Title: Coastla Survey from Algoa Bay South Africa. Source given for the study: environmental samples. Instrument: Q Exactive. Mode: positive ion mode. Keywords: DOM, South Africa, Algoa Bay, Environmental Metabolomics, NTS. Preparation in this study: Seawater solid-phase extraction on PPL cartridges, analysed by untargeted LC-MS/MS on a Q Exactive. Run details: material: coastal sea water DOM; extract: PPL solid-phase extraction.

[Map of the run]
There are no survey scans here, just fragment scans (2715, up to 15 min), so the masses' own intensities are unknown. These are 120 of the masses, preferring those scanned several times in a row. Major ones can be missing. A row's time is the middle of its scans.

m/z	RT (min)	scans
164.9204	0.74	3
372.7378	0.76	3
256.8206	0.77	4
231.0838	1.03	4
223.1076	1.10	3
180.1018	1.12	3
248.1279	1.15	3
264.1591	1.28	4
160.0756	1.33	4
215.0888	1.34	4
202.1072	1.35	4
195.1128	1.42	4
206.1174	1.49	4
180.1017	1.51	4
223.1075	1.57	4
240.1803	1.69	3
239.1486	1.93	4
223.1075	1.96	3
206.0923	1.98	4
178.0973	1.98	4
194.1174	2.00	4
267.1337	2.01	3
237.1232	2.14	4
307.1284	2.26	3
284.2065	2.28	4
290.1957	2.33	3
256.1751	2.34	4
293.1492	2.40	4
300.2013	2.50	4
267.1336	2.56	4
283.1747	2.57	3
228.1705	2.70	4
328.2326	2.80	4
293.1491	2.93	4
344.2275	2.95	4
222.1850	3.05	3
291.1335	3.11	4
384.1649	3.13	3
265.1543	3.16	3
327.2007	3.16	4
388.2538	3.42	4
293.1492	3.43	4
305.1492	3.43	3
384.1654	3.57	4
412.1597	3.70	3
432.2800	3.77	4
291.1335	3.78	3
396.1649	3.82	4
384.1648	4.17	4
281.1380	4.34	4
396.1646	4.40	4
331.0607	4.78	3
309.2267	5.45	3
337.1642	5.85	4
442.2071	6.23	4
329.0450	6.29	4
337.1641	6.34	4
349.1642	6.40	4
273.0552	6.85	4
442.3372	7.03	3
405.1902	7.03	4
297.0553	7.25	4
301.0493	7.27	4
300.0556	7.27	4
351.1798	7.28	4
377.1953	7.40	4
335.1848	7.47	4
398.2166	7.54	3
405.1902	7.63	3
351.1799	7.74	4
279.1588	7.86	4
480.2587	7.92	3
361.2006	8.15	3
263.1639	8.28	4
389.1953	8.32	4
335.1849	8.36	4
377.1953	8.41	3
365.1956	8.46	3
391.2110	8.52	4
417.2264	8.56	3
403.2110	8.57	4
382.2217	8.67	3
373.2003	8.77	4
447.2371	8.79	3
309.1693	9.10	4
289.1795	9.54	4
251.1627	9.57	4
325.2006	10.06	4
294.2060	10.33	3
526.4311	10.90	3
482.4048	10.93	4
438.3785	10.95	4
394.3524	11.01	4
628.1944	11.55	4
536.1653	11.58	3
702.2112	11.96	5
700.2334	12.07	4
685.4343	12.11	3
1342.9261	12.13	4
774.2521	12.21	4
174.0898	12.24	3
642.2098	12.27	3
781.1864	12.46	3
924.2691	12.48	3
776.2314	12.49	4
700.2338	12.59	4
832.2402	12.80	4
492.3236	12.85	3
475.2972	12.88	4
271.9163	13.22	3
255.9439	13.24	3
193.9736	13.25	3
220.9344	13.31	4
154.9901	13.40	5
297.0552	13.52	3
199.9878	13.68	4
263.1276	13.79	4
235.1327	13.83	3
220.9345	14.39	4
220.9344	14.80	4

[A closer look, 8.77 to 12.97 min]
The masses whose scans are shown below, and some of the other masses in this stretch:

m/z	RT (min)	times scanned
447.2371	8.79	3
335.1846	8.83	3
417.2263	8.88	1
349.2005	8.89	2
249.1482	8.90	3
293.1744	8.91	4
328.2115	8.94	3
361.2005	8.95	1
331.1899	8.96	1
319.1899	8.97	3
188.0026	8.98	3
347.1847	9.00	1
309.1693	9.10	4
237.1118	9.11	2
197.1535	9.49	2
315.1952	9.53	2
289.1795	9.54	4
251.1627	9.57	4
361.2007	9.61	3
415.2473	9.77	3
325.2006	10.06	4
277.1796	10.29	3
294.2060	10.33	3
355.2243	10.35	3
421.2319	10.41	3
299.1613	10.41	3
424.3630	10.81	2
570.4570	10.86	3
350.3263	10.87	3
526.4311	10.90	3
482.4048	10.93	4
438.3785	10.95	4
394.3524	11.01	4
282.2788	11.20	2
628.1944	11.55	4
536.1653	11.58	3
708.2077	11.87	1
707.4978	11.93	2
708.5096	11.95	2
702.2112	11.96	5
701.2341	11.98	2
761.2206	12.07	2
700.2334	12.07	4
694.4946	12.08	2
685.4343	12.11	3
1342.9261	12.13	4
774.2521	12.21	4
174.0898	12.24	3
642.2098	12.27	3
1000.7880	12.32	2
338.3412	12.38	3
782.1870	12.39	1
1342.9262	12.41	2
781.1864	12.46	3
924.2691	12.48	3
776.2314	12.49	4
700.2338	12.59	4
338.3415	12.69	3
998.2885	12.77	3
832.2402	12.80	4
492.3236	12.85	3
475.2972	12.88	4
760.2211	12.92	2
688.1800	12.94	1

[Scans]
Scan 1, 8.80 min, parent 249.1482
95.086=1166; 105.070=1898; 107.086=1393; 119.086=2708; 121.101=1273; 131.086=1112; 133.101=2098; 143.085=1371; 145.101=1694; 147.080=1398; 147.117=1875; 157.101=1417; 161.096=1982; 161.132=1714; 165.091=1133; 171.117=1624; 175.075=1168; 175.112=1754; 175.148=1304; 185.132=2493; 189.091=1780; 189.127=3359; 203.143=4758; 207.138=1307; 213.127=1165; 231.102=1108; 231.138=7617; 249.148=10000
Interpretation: C15H21O3+; most likely C15H20O3 as [M+H]+. No structure assigned. Estimated probability 0.81. Class: Prenol lipids.
Annotated peaks:
95.086: C7H11+ (loss of C8H10O3)
105.070: C8H9+ (loss of C7H12O3)
107.086: C8H11+ (loss of C7H10O3)
119.086: C9H11+ (loss of C6H10O3)
131.086: C10H11+ (loss of C5H10O3)
143.085: C11H11+ (loss of C4H10O3)
147.080: C10H11O+ (loss of C5H10O2)
147.117: C11H15+ (loss of C4H6O3)
157.101: C12H13+ (loss of C3H8O3)
161.132: C12H17+ (loss of C3H4O3)
165.091: C10H13O2+ (loss of C5H8O)
171.117: C13H15+ (loss of C2H6O3)
175.075: C11H11O2+ (loss of C4H10O)
175.112: C12H15O+ (loss of C3H6O2)
175.148: C13H19+ (loss of C2H2O3)
185.132: C14H17+ (loss of CH2O2 + H2O)
189.091: C12H13O2+ (loss of C3H8O)
189.127: C13H17O+ (loss of C2H4O2)
203.143: C14H19O+ (loss of CH2O2)
207.138: C13H19O2+ (loss of C2H2O)
213.127: C15H17O+ (loss of 2 H2O)
231.138: C15H19O2+ (loss of H2O)
249.148: precursor

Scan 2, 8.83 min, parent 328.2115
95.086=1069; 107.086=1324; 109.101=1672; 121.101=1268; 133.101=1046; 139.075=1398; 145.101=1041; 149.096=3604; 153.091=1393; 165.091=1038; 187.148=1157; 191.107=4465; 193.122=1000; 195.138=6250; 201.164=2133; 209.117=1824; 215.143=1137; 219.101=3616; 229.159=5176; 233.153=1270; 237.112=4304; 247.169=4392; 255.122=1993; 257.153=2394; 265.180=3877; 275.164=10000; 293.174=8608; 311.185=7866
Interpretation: C17H30NO5+; most likely C17H26O5 as [M+NH4]+. No structure assigned. Estimated probability 0.96.
Annotated peaks:
95.086: C7H11+
107.086: C8H11+
109.101: C8H13+
139.075: C8H11O2+ (loss of C9H19NO3)
149.096: C10H13O+ (loss of C7H17NO4)
153.091: C9H13O2+ (loss of C8H17NO3)
165.091: C10H13O2+ (loss of C7H17NO3)
187.148: C14H19+
193.122: C12H17O2+ (loss of C5H13NO3)
195.138: C12H19O2+ (loss of C5H11NO3)
201.164: C15H21+
209.117: C12H17O3+ (loss of C5H13NO2)
215.143: C15H19O+
229.159: C16H21O+
233.153: C15H21O2+
247.169: C16H23O2+
255.122: C13H19O5+ (loss of C4H11N)
257.153: C17H21O2+
265.180: C16H25O3+ (loss of CH5NO2)
275.164: C17H23O3+ (loss of 2 H2O + NH3)
293.174: C17H25O4+ (loss of H2O + NH3)
311.185: C17H27O5+ (loss of NH3)

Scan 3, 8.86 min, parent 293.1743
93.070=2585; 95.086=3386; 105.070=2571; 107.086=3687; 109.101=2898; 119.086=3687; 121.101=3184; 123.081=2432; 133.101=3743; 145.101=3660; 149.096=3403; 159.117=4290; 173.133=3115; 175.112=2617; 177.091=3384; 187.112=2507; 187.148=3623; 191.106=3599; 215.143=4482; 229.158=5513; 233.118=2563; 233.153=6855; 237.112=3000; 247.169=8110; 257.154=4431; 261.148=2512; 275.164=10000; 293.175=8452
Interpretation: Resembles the [M+H]+ spectrum of parthenolide (C=C1C(=O)OC2C1CCC(C)=CCCC1(C)OC21, m/z 249.1485); the precursor differs by +C2H4O. (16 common, 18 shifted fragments) That gives C17H24O4 ([M+H]+). The scaffold is a hypothesis.
Annotated peaks:
93.070: C7H9+
95.086: C7H11+ (loss of C10H14O4)
105.070: C8H9+ (loss of C9H16O4)
107.086: C8H11+ (loss of C9H14O4)
109.101: C8H13+ (loss of C9H12O4)
119.086: C9H11+ (loss of C8H14O4)
149.096: C10H13O+ (loss of C7H12O3)
159.117: C12H15+ (loss of C5H10O4)
175.112: C12H15O+ (loss of C5H10O3)
177.091: C11H13O2+ (loss of C6H12O2)
187.112: C13H15O+ (loss of C4H10O3)
187.148: C14H19+ (loss of C3H6O4)
191.106: C12H15O2+ (loss of C5H10O2)
215.143: C15H19O+ (loss of C2H6O3)
229.158: C16H21O+ (loss of CH2O2 + H2O)
233.118: C14H17O3+ (loss of C3H8O)
233.153: C15H21O2+ (loss of C2H4O2)
247.169: C16H23O2+ (loss of CH2O2)
257.154: C17H21O2+ (loss of 2 H2O)
275.164: C17H23O3+ (loss of H2O)
293.175: precursor

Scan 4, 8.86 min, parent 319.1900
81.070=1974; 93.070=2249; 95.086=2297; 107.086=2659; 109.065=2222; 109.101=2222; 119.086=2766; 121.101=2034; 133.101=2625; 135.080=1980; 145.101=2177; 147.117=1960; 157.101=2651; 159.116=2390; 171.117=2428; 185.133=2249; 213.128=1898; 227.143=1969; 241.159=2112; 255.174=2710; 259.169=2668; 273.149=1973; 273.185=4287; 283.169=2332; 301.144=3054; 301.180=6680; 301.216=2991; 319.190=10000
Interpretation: Composition C19H27O4+; not identified further. Estimated probability 1.00.
Annotated peaks:
81.070: C6H9+
93.070: C7H9+
95.086: C7H11+
107.086: C8H11+
109.065: C7H9O+
109.101: C8H13+
119.086: C9H11+
147.117: C11H15+ (loss of C8H12O4)
157.101: C12H13+ (loss of C7H14O4)
159.116: C12H15+ (loss of C7H12O4)
171.117: C13H15+ (loss of C6H12O4)
185.133: C14H17+ (loss of C5H10O4)
213.128: C15H17O+ (loss of C4H10O3)
227.143: C16H19O+ (loss of C3H8O3)
241.159: C17H21O+ (loss of C2H6O3)
255.174: C18H23O+ (loss of CH2O2 + H2O)
259.169: C17H23O2+ (loss of C2H4O2)
273.149: C17H21O3+ (loss of C2H6O)
273.185: C18H25O2+ (loss of CH2O2)
283.169: C19H23O2+ (loss of 2 H2O)
301.180: C19H25O3+ (loss of H2O)
319.190: precursor

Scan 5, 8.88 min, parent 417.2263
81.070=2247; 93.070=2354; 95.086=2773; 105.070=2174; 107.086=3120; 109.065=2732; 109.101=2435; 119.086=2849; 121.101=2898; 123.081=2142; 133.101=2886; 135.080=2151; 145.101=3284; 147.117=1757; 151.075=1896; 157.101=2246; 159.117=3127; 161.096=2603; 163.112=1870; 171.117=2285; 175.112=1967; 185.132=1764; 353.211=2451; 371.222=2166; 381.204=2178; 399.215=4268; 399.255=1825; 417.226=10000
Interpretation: C24H33O6+; most likely C24H32O6 as [M+H]+. No structure assigned. Estimated probability 0.80.
Annotated peaks:
81.070: C6H9+
93.070: C7H9+
95.086: C7H11+
105.070: C8H9+
107.086: C8H11+
109.065: C7H9O+
109.101: C8H13+
119.086: C9H11+
147.117: C11H15+
151.075: C9H11O2+
157.101: C12H13+
159.117: C12H15+
163.112: C11H15O+
171.117: C13H15+
175.112: C12H15O+
185.132: C14H17+
353.211: C23H29O3+ (loss of CH2O2 + H2O)
371.222: C23H31O4+ (loss of CH2O2)
417.226: precursor

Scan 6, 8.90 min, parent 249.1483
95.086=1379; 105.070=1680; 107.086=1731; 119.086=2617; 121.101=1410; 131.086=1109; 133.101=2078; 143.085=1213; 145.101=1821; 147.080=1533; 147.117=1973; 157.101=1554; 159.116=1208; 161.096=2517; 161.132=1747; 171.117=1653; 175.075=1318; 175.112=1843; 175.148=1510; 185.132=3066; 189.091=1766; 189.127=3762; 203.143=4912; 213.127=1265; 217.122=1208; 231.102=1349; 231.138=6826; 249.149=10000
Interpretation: C15H21O3+; most likely C15H20O3 as [M+H]+. No structure assigned. Estimated probability 0.81. Class: Prenol lipids.
Annotated peaks:
95.086: C7H11+ (loss of C8H10O3)
105.070: C8H9+ (loss of C7H12O3)
107.086: C8H11+ (loss of C7H10O3)
119.086: C9H11+ (loss of C6H10O3)
131.086: C10H11+ (loss of C5H10O3)
143.085: C11H11+ (loss of C4H10O3)
147.080: C10H11O+ (loss of C5H10O2)
147.117: C11H15+ (loss of C4H6O3)
157.101: C12H13+ (loss of C3H8O3)
159.116: C12H15+ (loss of C3H6O3)
161.132: C12H17+ (loss of C3H4O3)
171.117: C13H15+ (loss of C2H6O3)
175.075: C11H11O2+ (loss of C4H10O)
175.112: C12H15O+ (loss of C3H6O2)
175.148: C13H19+ (loss of C2H2O3)
185.132: C14H17+ (loss of CH2O2 + H2O)
189.091: C12H13O2+ (loss of C3H8O)
189.127: C13H17O+ (loss of C2H4O2)
203.143: C14H19O+ (loss of CH2O2)
213.127: C15H17O+ (loss of 2 H2O)
217.122: C14H17O2+ (loss of CH4O)
231.138: C15H19O2+ (loss of H2O)
249.149: precursor

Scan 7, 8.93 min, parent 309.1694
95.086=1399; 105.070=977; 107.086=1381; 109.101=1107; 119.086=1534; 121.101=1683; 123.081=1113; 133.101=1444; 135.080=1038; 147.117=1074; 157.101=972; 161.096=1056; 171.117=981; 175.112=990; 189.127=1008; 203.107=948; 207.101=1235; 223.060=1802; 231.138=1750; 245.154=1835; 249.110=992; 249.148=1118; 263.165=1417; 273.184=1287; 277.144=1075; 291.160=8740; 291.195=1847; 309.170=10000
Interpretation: Composition C17H25O5+; not identified further. Estimated probability 0.99.
Annotated peaks:
95.086: C7H11+
105.070: C8H9+
107.086: C8H11+
109.101: C8H13+
119.086: C9H11+ (loss of C8H14O5)
147.117: C11H15+ (loss of C6H10O5)
157.101: C12H13+ (loss of C5H12O5)
171.117: C13H15+ (loss of C4H10O5)
175.112: C12H15O+ (loss of C5H10O4)
189.127: C13H17O+ (loss of C4H8O4)
203.107: C13H15O2+ (loss of C4H10O3)
207.101: C12H15O3+ (loss of C5H10O2)
223.060: C11H11O5+ (loss of C6H14)
231.138: C15H19O2+ (loss of C2H6O3)
245.154: C16H21O2+ (loss of CH2O2 + H2O)
249.148: C15H21O3+ (loss of C2H4O2)
263.165: C16H23O3+ (loss of CH2O2)
277.144: C16H21O4+ (loss of CH4O)
291.160: C17H23O4+ (loss of H2O)
309.170: precursor

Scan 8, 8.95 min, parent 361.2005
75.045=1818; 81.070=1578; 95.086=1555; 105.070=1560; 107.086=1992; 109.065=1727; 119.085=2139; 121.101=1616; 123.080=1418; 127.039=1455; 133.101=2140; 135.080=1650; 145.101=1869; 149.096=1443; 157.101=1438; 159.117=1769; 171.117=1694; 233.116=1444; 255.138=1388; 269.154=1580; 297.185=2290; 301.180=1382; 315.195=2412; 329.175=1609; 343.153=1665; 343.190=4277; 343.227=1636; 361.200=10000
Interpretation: Composition C21H29O5+; not identified further. Estimated probability 0.99.
Annotated peaks:
75.045: C3H7O2+
81.070: C6H9+
95.086: C7H11+
105.070: C8H9+
107.086: C8H11+
109.065: C7H9O+
119.085: C9H11+
127.039: C6H7O3+
149.096: C10H13O+
157.101: C12H13+
159.117: C12H15+
171.117: C13H15+ (loss of C8H14O5)
255.138: C17H19O2+ (loss of C4H10O3)
269.154: C18H21O2+ (loss of C3H8O3)
297.185: C20H25O2+ (loss of CH2O2 + H2O)
301.180: C19H25O3+ (loss of C2H4O2)
315.195: C20H27O3+ (loss of CH2O2)
329.175: C20H25O4+ (loss of CH4O)
343.190: C21H27O4+ (loss of H2O)
361.200: precursor

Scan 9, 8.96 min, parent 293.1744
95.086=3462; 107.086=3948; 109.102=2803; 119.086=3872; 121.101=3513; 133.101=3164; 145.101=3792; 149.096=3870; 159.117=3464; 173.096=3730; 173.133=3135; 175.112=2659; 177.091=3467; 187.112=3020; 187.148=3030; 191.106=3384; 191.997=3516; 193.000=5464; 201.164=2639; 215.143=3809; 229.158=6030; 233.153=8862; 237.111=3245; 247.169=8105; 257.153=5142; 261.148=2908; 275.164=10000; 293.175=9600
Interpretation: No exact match. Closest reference: parthenolide, C=C1C(=O)OC2C1CCC(C)=CCCC1(C)OC21 ([M+H]+ 249.1485), shifted by +44.0262 (+C2H4O). (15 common, 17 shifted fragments) Likely C17H24O4, observed as [M+H]+. The formula is firmer than the structure.
Annotated peaks:
95.086: C7H11+ (loss of C10H14O4)
107.086: C8H11+ (loss of C9H14O4)
109.102: C8H13+ (loss of C9H12O4)
119.086: C9H11+ (loss of C8H14O4)
149.096: C10H13O+ (loss of C7H12O3)
159.117: C12H15+ (loss of C5H10O4)
173.096: C12H13O+ (loss of C5H12O3)
175.112: C12H15O+ (loss of C5H10O3)
177.091: C11H13O2+ (loss of C6H12O2)
187.112: C13H15O+ (loss of C4H10O3)
187.148: C14H19+ (loss of C3H6O4)
191.106: C12H15O2+ (loss of C5H10O2)
215.143: C15H19O+ (loss of C2H6O3)
229.158: C16H21O+ (loss of CH2O2 + H2O)
233.153: C15H21O2+ (loss of C2H4O2)
247.169: C16H23O2+ (loss of CH2O2)
257.153: C17H21O2+ (loss of 2 H2O)
275.164: C17H23O3+ (loss of H2O)
293.175: precursor

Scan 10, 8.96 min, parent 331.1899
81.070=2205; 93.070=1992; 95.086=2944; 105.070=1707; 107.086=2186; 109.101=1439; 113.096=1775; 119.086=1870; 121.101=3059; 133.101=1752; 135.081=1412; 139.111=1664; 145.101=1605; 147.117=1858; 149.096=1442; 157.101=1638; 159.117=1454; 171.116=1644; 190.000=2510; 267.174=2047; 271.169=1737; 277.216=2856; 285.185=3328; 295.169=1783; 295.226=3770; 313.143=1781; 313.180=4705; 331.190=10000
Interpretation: Composition C20H27O4+; not identified further. Estimated probability 1.00.
Annotated peaks:
81.070: C6H9+
93.070: C7H9+
95.086: C7H11+
105.070: C8H9+
107.086: C8H11+
109.101: C8H13+
113.096: C7H13O+
119.086: C9H11+
139.111: C9H15O+ (loss of C11H12O3)
147.117: C11H15+ (loss of C9H12O4)
149.096: C10H13O+ (loss of C10H14O3)
157.101: C12H13+ (loss of C8H14O4)
159.117: C12H15+ (loss of C8H12O4)
171.116: C13H15+ (loss of C7H12O4)
267.174: C19H23O+ (loss of CH2O2 + H2O)
271.169: C18H23O2+ (loss of C2H4O2)
285.185: C19H25O2+ (loss of CH2O2)
295.169: C20H23O2+ (loss of 2 H2O)
313.180: C20H25O3+ (loss of H2O)
331.190: precursor

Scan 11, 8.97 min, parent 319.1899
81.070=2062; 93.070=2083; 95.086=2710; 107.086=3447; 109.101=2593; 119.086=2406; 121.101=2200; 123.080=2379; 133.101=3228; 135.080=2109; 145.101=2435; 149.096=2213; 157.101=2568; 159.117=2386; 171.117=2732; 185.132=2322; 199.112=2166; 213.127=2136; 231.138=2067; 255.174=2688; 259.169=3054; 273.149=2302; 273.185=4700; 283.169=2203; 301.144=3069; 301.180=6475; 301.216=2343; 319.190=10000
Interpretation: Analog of parthenolide (C=C1C(=O)OC2C1CCC(C)=CCCC1(C)OC21); mass difference +70.0419, +C4H6O. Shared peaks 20, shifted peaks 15. Formula C19H26O4, [M+H]+. Treat the relationship as a lead only.
Annotated peaks:
81.070: C6H9+
93.070: C7H9+
95.086: C7H11+
107.086: C8H11+
109.101: C8H13+
119.086: C9H11+
149.096: C10H13O+ (loss of C9H14O3)
157.101: C12H13+ (loss of C7H14O4)
159.117: C12H15+ (loss of C7H12O4)
171.117: C13H15+ (loss of C6H12O4)
185.132: C14H17+ (loss of C5H10O4)
199.112: C14H15O+ (loss of C5H12O3)
213.127: C15H17O+ (loss of C4H10O3)
231.138: C15H19O2+ (loss of C4H8O2)
255.174: C18H23O+ (loss of CH2O2 + H2O)
259.169: C17H23O2+ (loss of C2H4O2)
273.149: C17H21O3+ (loss of C2H6O)
273.185: C18H25O2+ (loss of CH2O2)
283.169: C19H23O2+ (loss of 2 H2O)
301.180: C19H25O3+ (loss of H2O)
319.190: precursor

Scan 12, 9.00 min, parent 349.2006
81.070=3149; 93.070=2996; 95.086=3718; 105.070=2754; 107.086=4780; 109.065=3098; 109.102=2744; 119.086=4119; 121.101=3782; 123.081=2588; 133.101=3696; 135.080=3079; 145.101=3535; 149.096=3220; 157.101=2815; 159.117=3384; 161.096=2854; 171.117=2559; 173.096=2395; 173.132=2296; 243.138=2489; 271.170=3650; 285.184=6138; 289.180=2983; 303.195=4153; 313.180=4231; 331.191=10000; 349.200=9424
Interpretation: C20H29O5+; most likely C20H28O5 as [M+H]+. No structure assigned. Estimated probability 0.88.
Annotated peaks:
81.070: C6H9+
93.070: C7H9+
95.086: C7H11+
105.070: C8H9+
107.086: C8H11+
109.065: C7H9O+
109.102: C8H13+
119.086: C9H11+
149.096: C10H13O+
157.101: C12H13+ (loss of C8H16O5)
159.117: C12H15+ (loss of C8H14O5)
171.117: C13H15+ (loss of C7H14O5)
173.096: C12H13O+ (loss of C8H16O4)
173.132: C13H17+ (loss of C7H12O5)
243.138: C16H19O2+ (loss of C4H10O3)
271.170: C18H23O2+ (loss of C2H6O3)
285.184: C19H25O2+ (loss of CH2O2 + H2O)
289.180: C18H25O3+ (loss of C2H4O2)
303.195: C19H27O3+ (loss of CH2O2)
313.180: C20H25O3+ (loss of 2 H2O)
331.191: C20H27O4+ (loss of H2O)
349.200: precursor

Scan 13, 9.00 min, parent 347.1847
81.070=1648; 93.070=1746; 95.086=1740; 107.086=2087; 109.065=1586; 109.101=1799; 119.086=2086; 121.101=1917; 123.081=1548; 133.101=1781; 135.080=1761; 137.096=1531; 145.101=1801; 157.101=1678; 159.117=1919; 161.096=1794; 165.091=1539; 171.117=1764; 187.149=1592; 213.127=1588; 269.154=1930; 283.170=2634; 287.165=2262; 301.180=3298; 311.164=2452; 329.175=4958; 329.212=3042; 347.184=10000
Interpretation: Composition C20H27O5+; not identified further. Estimated probability 1.00.
Annotated peaks:
81.070: C6H9+
93.070: C7H9+
95.086: C7H11+
107.086: C8H11+
109.065: C7H9O+
109.101: C8H13+
119.086: C9H11+
137.096: C9H13O+
157.101: C12H13+ (loss of C8H14O5)
159.117: C12H15+ (loss of C8H12O5)
165.091: C10H13O2+ (loss of C10H14O3)
171.117: C13H15+ (loss of C7H12O5)
187.149: C14H19+ (loss of C6H8O5)
213.127: C15H17O+ (loss of C5H10O4)
269.154: C18H21O2+ (loss of C2H6O3)
283.170: C19H23O2+ (loss of CH2O2 + H2O)
287.165: C18H23O3+ (loss of C2H4O2)
301.180: C19H25O3+ (loss of CH2O2)
311.164: C20H23O3+ (loss of 2 H2O)
329.175: C20H25O4+ (loss of H2O)
347.184: precursor

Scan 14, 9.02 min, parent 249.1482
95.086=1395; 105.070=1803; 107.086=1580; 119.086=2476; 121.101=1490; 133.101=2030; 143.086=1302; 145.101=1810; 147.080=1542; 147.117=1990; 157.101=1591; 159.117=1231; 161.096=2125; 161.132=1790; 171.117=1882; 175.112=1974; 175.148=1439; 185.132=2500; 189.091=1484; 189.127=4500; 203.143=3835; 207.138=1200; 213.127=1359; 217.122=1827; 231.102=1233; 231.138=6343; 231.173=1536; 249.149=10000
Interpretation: Composition C15H21O3+; not identified further. Estimated probability 1.00.
Annotated peaks:
95.086: C7H11+ (loss of C8H10O3)
105.070: C8H9+ (loss of C7H12O3)
107.086: C8H11+ (loss of C7H10O3)
119.086: C9H11+ (loss of C6H10O3)
143.086: C11H11+ (loss of C4H10O3)
147.080: C10H11O+ (loss of C5H10O2)
147.117: C11H15+ (loss of C4H6O3)
157.101: C12H13+ (loss of C3H8O3)
159.117: C12H15+ (loss of C3H6O3)
161.132: C12H17+ (loss of C3H4O3)
171.117: C13H15+ (loss of C2H6O3)
175.112: C12H15O+ (loss of C3H6O2)
175.148: C13H19+ (loss of C2H2O3)
185.132: C14H17+ (loss of CH2O2 + H2O)
189.091: C12H13O2+ (loss of C3H8O)
189.127: C13H17O+ (loss of C2H4O2)
203.143: C14H19O+ (loss of CH2O2)
207.138: C13H19O2+ (loss of C2H2O)
213.127: C15H17O+ (loss of 2 H2O)
217.122: C14H17O2+ (loss of CH4O)
231.138: C15H19O2+ (loss of H2O)
249.149: precursor

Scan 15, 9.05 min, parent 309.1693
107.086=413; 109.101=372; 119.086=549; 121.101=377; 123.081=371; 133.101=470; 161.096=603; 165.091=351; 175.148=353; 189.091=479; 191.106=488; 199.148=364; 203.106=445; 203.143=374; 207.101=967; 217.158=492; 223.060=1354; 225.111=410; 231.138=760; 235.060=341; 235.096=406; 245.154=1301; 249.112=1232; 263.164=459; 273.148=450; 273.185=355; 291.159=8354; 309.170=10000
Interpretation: C17H25O5+; most likely C17H24O5 as [M+H]+. No structure assigned. Estimated probability 0.96.
Annotated peaks:
107.086: C8H11+
109.101: C8H13+
119.086: C9H11+ (loss of C8H14O5)
165.091: C10H13O2+ (loss of C7H12O3)
175.148: C13H19+ (loss of C4H6O5)
189.091: C12H13O2+ (loss of C5H12O3)
191.106: C12H15O2+ (loss of C5H10O3)
199.148: C15H19+ (loss of C2H6O5)
203.106: C13H15O2+ (loss of C4H10O3)
203.143: C14H19O+ (loss of C3H6O4)
207.101: C12H15O3+ (loss of C5H10O2)
217.158: C15H21O+ (loss of C2H4O4)
223.060: C11H11O5+ (loss of C6H14)
231.138: C15H19O2+ (loss of C2H6O3)
235.096: C13H15O4+ (loss of C4H10O)
245.154: C16H21O2+ (loss of CH2O2 + H2O)
249.112: C14H17O4+ (loss of C3H8O)
263.164: C16H23O3+ (loss of CH2O2)
273.148: C17H21O3+ (loss of 2 H2O)
291.159: C17H23O4+ (loss of H2O)
309.170: precursor

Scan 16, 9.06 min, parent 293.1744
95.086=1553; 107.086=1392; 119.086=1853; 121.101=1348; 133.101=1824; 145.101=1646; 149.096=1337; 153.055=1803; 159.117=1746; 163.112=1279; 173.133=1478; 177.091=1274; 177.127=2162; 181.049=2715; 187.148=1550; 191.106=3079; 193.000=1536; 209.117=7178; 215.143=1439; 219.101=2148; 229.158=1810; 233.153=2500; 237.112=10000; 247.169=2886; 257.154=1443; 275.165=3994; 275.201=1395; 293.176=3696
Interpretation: Composition C17H25O4+; not identified further. Estimated probability 1.00.
Annotated peaks:
95.086: C7H11+ (loss of C10H14O4)
107.086: C8H11+ (loss of C9H14O4)
119.086: C9H11+ (loss of C8H14O4)
149.096: C10H13O+ (loss of C7H12O3)
153.055: C8H9O3+ (loss of C9H16O)
159.117: C12H15+ (loss of C5H10O4)
163.112: C11H15O+ (loss of C6H10O3)
173.133: C13H17+ (loss of C4H8O4)
177.091: C11H13O2+ (loss of C6H12O2)
177.127: C12H17O+ (loss of C5H8O3)
181.049: C9H9O4+ (loss of C8H16)
187.148: C14H19+ (loss of C3H6O4)
191.106: C12H15O2+ (loss of C5H10O2)
209.117: C12H17O3+ (loss of C5H8O)
215.143: C15H19O+ (loss of C2H6O3)
219.101: C13H15O3+ (loss of C4H10O)
229.158: C16H21O+ (loss of CH2O2 + H2O)
233.153: C15H21O2+ (loss of C2H4O2)
237.112: C13H17O4+ (loss of C4H8)
247.169: C16H23O2+ (loss of CH2O2)
257.154: C17H21O2+ (loss of 2 H2O)
275.165: C17H23O3+ (loss of H2O)
293.176: precursor

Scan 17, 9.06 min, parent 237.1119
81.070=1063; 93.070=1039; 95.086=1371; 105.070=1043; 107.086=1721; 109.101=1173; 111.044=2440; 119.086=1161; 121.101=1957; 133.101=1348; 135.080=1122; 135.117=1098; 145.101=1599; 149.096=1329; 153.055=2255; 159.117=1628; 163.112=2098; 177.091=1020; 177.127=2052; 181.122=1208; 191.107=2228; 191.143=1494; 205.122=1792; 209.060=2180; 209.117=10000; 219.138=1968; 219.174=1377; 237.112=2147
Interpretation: Composition C13H17O4+; not identified further. Estimated probability 0.99.
Annotated peaks:
81.070: C6H9+ (loss of C7H8O4)
93.070: C7H9+ (loss of C6H8O4)
95.086: C7H11+ (loss of C6H6O4)
105.070: C8H9+ (loss of C5H8O4)
107.086: C8H11+ (loss of C5H6O4)
109.101: C8H13+ (loss of C5H4O4)
111.044: C6H7O2+ (loss of C7H10O2)
119.086: C9H11+ (loss of C4H6O4)
135.117: C10H15+ (loss of C3H2O4)
149.096: C10H13O+ (loss of C3H4O3)
153.055: C8H9O3+ (loss of C5H8O)
159.117: C12H15+ (loss of CH2O4)
163.112: C11H15O+ (loss of C2H2O3)
177.091: C11H13O2+ (loss of C2H4O2)
181.122: C11H17O2+ (loss of C2O2)
191.107: C12H15O2+ (loss of CH2O2)
209.117: C12H17O3+ (loss of CO)
237.112: precursor

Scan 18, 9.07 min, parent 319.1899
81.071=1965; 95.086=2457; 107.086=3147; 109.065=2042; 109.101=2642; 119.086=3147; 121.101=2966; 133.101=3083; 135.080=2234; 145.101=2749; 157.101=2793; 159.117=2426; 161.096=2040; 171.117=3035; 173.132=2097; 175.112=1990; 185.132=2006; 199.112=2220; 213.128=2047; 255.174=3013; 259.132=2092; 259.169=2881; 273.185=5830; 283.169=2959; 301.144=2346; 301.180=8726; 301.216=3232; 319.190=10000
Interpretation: Composition C19H27O4+; not identified further. Estimated probability 1.00.
Annotated peaks:
81.071: C6H9+
95.086: C7H11+
107.086: C8H11+
109.065: C7H9O+
109.101: C8H13+
119.086: C9H11+
157.101: C12H13+ (loss of C7H14O4)
159.117: C12H15+ (loss of C7H12O4)
171.117: C13H15+ (loss of C6H12O4)
173.132: C13H17+ (loss of C6H10O4)
175.112: C12H15O+ (loss of C7H12O3)
185.132: C14H17+ (loss of C5H10O4)
199.112: C14H15O+ (loss of C5H12O3)
213.128: C15H17O+ (loss of C4H10O3)
255.174: C18H23O+ (loss of CH2O2 + H2O)
259.132: C16H19O3+ (loss of C3H8O)
259.169: C17H23O2+ (loss of C2H4O2)
273.185: C18H25O2+ (loss of CH2O2)
283.169: C19H23O2+ (loss of 2 H2O)
301.180: C19H25O3+ (loss of H2O)
319.190: precursor

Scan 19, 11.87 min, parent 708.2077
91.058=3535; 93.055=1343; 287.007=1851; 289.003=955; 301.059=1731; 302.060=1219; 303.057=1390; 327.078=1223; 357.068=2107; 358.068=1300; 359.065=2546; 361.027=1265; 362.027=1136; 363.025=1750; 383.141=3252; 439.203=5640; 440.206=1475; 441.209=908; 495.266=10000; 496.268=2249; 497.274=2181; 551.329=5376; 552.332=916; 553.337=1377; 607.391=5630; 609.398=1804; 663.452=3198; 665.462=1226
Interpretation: Fragments with one fitting formula: 93.055 C3H9O3+.

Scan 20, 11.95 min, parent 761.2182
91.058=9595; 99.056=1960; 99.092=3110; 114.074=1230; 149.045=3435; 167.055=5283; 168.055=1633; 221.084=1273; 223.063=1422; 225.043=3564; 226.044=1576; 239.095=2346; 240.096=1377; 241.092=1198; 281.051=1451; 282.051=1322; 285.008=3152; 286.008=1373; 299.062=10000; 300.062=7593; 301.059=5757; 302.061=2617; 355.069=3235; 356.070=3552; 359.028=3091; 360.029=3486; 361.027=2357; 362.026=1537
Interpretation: Fragments with one fitting formula: 149.045 C5H9O5+, 99.092 C5H11N2+, 99.056 C4H7N2O+.

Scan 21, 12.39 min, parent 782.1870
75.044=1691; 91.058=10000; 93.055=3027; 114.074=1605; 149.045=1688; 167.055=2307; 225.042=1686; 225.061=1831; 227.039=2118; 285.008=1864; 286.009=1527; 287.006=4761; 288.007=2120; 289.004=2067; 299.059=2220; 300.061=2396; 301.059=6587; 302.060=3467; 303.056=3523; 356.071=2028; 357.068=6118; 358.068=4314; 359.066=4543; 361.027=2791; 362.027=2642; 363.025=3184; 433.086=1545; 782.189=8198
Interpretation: Fragments with one fitting formula: 149.045 C5H9O5+, 93.055 C3H9O3+, 75.044 C3H7O2+.

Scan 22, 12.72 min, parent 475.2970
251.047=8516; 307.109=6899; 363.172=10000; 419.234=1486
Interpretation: Tentatively bis(2,4-ditert-butylphenyl) hydrogen phosphate, CC(C)(C)c1ccc(OP(=O)(O)Oc2ccc(C(C)(C)C)cc2C(C)(C)C)c(C(C)(C)C)c1 (C28H43O4P, [M+H]+). Estimated probability 0.59. Class: Organic phosphoric acids and derivatives.
Candidates for C28H43O4P [M+H]+, with the chance of each:
bis(2,4-ditert-butylphenyl) hydrogen phosphate, CC(C)(C)c1ccc(OP(=O)(O)Oc2ccc(C(C)(C)C)cc2C(C)(C)C)c(C(C)(C)C)c1: 59%
something else: 41%
Annotated peaks:
251.047: C12H12O4P+
307.109: C16H20O4P+ (loss of C12H24)
363.172: C20H28O4P+ (loss of C8H16)
419.234: C24H36O4P+ (loss of C4H8)

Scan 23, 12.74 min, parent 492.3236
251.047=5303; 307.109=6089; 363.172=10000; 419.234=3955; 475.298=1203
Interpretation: Elutes with scan 22, and the two masses fit one molecule, C28H43O4P, as [M+H]+ there and [M+NH4]+ here. Tentatively bis(2,4-ditert-butylphenyl) hydrogen phosphate, CC(C)(C)c1ccc(OP(=O)(O)Oc2ccc(C(C)(C)C)cc2C(C)(C)C)c(C(C)(C)C)c1 (C28H43O4P, [M+NH4]+). Estimated probability 0.64. Class: Organic phosphoric acids and derivatives.
Candidates for C28H43O4P [M+NH4]+, with the chance of each:
bis(2,4-ditert-butylphenyl) hydrogen phosphate, CC(C)(C)c1ccc(OP(=O)(O)Oc2ccc(C(C)(C)C)cc2C(C)(C)C)c(C(C)(C)C)c1: 64%
bis(2,6-ditert-butylphenyl) hydrogen phosphate, CC(C)(C)c1cccc(C(C)(C)C)c1OP(=O)(O)Oc1c(C(C)(C)C)cccc1C(C)(C)C: 4%
bis(3,5-ditert-butylphenyl) hydrogen phosphate, CC(C)(C)c1cc(OP(=O)(O)Oc2cc(C(C)(C)C)cc(C(C)(C)C)c2)cc(C(C)(C)C)c1: 3%
something else: 29%
Annotated peaks:
251.047: C12H12O4P+
307.109: C16H20O4P+ (loss of C12H27N)
363.172: C20H28O4P+ (loss of C8H19N)
419.234: C24H36O4P+ (loss of C4H11N)
475.298: C28H44O4P+ (loss of NH3)

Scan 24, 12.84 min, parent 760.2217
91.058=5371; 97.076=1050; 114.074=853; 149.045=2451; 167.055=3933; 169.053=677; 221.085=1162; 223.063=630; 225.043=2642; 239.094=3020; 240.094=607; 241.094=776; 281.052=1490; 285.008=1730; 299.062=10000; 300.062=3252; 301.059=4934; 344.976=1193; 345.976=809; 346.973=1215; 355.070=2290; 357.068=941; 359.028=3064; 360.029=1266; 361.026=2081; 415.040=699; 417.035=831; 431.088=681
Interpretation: Fragments with one fitting formula: 149.045 C5H9O5+, 97.076 C5H9N2+.

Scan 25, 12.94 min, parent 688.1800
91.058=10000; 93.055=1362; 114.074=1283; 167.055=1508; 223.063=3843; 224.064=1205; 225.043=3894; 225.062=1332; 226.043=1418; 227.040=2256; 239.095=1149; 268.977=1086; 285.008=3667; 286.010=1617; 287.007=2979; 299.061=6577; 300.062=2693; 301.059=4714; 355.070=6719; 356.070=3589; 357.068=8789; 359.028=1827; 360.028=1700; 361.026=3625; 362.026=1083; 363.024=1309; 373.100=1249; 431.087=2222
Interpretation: Reads as siloxane background ion. Estimated probability 0.95.

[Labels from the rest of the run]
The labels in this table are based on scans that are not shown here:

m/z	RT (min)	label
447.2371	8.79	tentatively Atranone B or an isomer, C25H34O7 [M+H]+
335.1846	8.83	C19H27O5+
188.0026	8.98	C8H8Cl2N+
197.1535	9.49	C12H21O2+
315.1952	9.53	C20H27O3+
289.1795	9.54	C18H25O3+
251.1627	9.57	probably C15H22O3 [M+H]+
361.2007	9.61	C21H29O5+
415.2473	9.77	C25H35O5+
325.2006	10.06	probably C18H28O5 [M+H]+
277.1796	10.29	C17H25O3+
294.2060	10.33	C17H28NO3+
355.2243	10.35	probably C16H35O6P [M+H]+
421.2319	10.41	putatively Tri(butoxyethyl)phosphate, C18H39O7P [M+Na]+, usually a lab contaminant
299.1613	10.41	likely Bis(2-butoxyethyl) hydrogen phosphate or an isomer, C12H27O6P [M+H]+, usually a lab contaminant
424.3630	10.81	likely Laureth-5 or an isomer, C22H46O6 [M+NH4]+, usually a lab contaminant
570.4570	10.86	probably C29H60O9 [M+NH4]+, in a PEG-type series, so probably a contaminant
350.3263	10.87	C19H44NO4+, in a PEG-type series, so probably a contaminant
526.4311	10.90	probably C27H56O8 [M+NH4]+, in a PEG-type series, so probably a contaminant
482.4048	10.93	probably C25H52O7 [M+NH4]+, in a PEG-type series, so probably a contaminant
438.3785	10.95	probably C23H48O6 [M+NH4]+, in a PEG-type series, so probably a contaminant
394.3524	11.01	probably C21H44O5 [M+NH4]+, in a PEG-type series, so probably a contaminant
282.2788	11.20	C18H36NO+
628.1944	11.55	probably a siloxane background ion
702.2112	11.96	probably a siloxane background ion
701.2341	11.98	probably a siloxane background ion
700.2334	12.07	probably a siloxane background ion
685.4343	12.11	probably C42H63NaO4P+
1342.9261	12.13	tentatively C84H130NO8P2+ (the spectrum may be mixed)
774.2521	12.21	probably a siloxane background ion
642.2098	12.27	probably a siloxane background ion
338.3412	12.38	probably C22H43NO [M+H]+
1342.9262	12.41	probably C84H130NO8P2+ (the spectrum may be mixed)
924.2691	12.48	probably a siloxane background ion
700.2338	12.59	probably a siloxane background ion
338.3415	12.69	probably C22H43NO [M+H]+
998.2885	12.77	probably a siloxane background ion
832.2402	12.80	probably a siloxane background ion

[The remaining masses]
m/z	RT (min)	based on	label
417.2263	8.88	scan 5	probably C24H32O6 [M+H]+
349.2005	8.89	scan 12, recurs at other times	probably C20H28O5 [M+H]+ (perhaps background, or a peak's tail)
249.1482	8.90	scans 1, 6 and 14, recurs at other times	probably C15H20O3 [M+H]+ (perhaps background, or a peak's tail)
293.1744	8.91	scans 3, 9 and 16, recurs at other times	probably C17H24O4 [M+H]+ (perhaps background, or a peak's tail)
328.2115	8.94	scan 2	probably C17H26O5 [M+NH4]+
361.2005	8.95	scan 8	C21H29O5+
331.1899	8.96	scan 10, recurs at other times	C20H27O4+ (perhaps background, or a peak's tail)
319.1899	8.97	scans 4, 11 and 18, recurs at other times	probably C19H26O4 [M+H]+ (perhaps background, or a peak's tail)
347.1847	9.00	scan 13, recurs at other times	C20H27O5+ (perhaps background, or a peak's tail)
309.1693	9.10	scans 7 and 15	probably C17H24O5 [M+H]+
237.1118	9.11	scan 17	C13H17O4+
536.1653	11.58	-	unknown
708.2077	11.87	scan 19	unknown
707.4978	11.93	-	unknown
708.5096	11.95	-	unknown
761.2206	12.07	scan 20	unknown
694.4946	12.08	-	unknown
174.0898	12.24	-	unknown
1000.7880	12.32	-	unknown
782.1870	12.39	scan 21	unknown
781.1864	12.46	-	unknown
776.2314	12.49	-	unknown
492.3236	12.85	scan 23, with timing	probably [M+NH4]+ of the molecule that gives 475.2972 (C28H43O4P), usually a lab contaminant
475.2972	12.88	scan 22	tentatively bis(2,4-ditert-butylphenyl) hydrogen phosphate, C28H43O4P [M+H]+, usually a lab contaminant
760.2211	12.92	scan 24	unknown
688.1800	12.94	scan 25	probably a siloxane background ion

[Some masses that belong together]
- At 12.88 min, 2 masses probably come from one molecule, tentatively bis(2,4-ditert-butylphenyl) hydrogen phosphate (C28H43O4P), usually a lab contaminant: 475.2972 [M+H]+ and 492.3236 [M+NH4]+.